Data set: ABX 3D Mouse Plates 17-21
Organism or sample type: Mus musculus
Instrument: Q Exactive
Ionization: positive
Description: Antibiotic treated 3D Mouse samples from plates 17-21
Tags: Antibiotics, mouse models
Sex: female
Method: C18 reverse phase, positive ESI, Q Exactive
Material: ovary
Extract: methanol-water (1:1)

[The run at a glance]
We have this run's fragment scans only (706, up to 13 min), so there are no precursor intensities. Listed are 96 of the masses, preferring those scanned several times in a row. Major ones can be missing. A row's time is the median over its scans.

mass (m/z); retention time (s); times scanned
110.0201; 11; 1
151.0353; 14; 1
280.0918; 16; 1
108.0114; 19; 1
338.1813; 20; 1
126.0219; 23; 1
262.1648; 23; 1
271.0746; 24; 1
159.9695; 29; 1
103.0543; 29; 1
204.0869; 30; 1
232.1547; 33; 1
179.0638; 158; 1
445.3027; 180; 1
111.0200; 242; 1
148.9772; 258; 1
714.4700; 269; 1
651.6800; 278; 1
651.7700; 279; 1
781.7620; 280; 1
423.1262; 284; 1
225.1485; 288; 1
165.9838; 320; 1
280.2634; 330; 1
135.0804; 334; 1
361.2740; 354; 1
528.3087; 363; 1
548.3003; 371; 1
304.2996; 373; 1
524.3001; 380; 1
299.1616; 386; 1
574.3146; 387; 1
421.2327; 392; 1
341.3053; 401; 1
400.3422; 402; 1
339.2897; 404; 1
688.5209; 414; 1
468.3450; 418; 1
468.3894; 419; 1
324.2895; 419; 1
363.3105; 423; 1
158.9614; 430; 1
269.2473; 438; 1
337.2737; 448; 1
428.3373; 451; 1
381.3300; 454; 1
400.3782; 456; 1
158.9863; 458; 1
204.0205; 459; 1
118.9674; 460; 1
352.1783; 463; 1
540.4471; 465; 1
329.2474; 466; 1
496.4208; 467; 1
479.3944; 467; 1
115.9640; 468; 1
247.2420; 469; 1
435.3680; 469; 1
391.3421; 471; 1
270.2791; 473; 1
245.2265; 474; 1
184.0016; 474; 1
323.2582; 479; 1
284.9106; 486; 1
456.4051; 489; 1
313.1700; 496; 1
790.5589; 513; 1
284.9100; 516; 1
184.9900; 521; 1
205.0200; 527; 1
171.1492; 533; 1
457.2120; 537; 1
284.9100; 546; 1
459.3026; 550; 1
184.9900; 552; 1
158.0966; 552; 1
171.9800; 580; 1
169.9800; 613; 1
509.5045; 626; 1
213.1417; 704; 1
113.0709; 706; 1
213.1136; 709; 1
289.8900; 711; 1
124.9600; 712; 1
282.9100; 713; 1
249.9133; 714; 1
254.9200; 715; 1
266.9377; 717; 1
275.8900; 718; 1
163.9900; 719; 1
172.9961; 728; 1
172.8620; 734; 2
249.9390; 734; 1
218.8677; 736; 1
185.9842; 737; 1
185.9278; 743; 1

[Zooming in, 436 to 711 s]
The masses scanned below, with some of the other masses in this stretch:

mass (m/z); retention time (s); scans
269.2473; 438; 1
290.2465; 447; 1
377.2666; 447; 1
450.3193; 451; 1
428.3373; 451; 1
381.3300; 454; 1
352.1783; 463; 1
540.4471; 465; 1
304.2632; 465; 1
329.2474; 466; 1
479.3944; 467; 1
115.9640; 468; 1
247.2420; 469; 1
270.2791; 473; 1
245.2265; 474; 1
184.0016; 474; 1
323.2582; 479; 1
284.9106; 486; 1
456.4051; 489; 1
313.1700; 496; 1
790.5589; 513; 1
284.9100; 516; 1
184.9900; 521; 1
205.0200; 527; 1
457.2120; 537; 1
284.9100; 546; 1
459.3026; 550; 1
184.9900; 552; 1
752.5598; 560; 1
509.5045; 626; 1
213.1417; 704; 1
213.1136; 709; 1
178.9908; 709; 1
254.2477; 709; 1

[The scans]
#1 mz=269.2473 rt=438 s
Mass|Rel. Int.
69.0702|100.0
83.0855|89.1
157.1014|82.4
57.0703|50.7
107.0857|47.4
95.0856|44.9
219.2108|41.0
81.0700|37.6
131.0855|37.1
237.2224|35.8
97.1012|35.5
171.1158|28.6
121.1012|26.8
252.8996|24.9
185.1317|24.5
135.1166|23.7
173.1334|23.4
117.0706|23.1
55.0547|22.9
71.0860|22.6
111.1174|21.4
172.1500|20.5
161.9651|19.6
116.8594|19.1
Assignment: The ion is C17H33O2+.

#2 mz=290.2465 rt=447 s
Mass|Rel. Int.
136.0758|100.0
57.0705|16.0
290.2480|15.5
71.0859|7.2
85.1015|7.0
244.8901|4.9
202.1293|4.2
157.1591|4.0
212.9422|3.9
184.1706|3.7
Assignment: Ion C19H32NO+, likely [M+H]+ of C19H31NO; structure open.

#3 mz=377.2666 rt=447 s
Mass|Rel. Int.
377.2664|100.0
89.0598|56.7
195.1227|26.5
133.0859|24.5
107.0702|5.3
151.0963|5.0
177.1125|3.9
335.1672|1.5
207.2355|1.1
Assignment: The ion is C21H38NaO4+. Another ion of the same compound would help confirm this.

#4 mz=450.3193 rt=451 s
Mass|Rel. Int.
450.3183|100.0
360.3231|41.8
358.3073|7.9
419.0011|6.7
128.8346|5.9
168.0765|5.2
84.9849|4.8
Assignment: Lipid CAR 17:1;O (C24H45NO5, [M+Na]+); chains and positions are not fixed. Another ion of the same compound would help confirm this.

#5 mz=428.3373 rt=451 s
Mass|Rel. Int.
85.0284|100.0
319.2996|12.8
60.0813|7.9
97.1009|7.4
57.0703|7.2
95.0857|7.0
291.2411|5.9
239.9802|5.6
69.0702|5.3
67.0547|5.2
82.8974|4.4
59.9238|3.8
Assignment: Elutes with scan 4, and together they fit one molecule, C24H45NO5, as [M+Na]+ there and [M+H]+ here. Lipid: CAR 17:1;O (C24H45NO5, [M+H]+). Only the carbons, unsaturation and extra oxygens of the chain are known.

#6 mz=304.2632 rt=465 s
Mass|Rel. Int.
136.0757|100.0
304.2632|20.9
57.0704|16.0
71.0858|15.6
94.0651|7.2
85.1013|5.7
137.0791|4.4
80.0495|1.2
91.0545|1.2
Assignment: The ion is C20H34NO+.
Possible structures for C20H33NO [M+H]+ (probability):
- N-(4-dodecylphenyl)acetamide, CCCCCCCCCCCCc1ccc(NC(C)=O)cc1 (0.10)
- something else (0.90)

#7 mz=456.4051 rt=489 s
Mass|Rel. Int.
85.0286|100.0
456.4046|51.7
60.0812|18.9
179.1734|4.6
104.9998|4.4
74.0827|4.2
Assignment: The ion is C27H54NO4+. Likely class: Fatty Acyls.

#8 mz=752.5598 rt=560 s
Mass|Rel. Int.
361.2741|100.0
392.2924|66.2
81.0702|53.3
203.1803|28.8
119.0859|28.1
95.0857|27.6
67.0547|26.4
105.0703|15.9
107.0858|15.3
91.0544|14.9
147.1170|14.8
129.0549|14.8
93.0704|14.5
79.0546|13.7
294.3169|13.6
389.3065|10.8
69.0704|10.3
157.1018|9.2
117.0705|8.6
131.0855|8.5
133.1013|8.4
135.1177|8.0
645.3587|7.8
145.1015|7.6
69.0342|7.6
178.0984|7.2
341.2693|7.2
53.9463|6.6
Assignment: [M+H]+ of C43H78NO7P. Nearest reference: PE O-38:5; the fit is partial. Sum composition; the individual chains are not resolved. (ether phosphatidylethanolamine)

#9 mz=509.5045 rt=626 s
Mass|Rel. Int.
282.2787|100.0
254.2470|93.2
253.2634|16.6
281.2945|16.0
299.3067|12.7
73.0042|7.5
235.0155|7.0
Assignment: Ion C32H65N2O2+, likely [M+H]+ of C32H64N2O2; structure open. Likely class: Fatty Acyls.
Possible structures for C32H64N2O2 [M+H]+ (probability):
- N-[2-(tetradecanoylamino)ethyl]hexadecanamide, CCCCCCCCCCCCCCCC(=O)NCCNC(=O)CCCCCCCCCCCCC (0.50)
- something else (0.50)

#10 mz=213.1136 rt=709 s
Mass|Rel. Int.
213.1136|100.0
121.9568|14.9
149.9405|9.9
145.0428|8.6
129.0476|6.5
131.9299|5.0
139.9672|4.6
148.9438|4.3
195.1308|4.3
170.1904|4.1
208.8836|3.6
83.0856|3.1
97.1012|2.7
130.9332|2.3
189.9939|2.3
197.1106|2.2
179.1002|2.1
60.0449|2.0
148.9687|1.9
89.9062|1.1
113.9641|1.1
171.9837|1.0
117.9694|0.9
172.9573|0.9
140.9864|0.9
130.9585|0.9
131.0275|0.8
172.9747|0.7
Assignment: The ion is C12H13N4+. Another ion of the same compound would help confirm this.

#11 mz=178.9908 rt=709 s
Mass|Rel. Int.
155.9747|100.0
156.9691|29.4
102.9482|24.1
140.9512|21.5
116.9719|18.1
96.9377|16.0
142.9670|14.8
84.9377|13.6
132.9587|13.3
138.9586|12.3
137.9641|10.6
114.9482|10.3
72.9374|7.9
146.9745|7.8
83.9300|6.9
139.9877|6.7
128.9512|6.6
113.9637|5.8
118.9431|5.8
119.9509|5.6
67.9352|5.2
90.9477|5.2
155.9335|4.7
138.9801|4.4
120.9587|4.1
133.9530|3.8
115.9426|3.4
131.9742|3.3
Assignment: Likely inorganic or metal-containing ion.

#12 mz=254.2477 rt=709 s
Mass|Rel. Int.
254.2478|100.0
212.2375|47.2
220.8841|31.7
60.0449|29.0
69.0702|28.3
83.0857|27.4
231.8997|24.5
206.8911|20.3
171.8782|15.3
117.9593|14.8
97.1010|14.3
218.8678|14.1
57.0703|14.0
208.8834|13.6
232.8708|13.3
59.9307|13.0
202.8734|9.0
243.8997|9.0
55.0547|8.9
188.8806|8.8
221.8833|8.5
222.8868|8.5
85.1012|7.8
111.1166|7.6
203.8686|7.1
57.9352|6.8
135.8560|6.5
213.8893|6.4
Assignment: Precursor loses C2H2O to 212.2375. The ion is C16H32NO+. This scan alone may not settle the call.

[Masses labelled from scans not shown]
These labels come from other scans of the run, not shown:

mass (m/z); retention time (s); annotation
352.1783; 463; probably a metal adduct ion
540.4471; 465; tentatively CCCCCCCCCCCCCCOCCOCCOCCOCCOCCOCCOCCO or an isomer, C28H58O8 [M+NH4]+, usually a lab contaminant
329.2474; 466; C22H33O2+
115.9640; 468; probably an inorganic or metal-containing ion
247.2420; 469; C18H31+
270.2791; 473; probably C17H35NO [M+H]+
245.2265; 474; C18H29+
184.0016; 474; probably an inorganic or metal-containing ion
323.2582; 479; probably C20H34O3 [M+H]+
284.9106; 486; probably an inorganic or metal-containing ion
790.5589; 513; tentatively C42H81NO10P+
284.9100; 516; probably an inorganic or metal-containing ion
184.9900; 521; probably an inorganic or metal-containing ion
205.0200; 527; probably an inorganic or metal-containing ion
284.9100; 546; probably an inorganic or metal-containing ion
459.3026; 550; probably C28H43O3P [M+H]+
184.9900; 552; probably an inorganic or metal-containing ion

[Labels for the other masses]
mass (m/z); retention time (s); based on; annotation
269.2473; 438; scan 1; C17H33O2+
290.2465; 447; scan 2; probably C19H31NO [M+H]+
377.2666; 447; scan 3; probably C21H38NaO4+
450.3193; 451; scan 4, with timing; probably [M+Na]+ of the molecule that gives 428.3373 (CAR 17:1;O)
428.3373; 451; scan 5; CAR 17:1;O, C24H45NO5 [M+H]+
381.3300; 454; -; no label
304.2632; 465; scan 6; C20H34NO+
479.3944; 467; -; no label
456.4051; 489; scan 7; C27H54NO4+
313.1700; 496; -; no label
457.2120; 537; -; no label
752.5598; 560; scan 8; tentatively PE O-38:5 or an isomer, C43H78NO7P [M+H]+
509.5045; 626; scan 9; probably C32H64N2O2 [M+H]+
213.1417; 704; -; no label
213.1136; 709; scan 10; probably C12H13N4+
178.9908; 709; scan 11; probably an inorganic or metal-containing ion
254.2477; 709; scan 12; probably C16H32NO+

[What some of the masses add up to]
- At 451 s, 2 masses probably come from one molecule, CAR 17:1;O (C24H45NO5): 428.3373 [M+H]+ and 450.3193 [M+Na]+.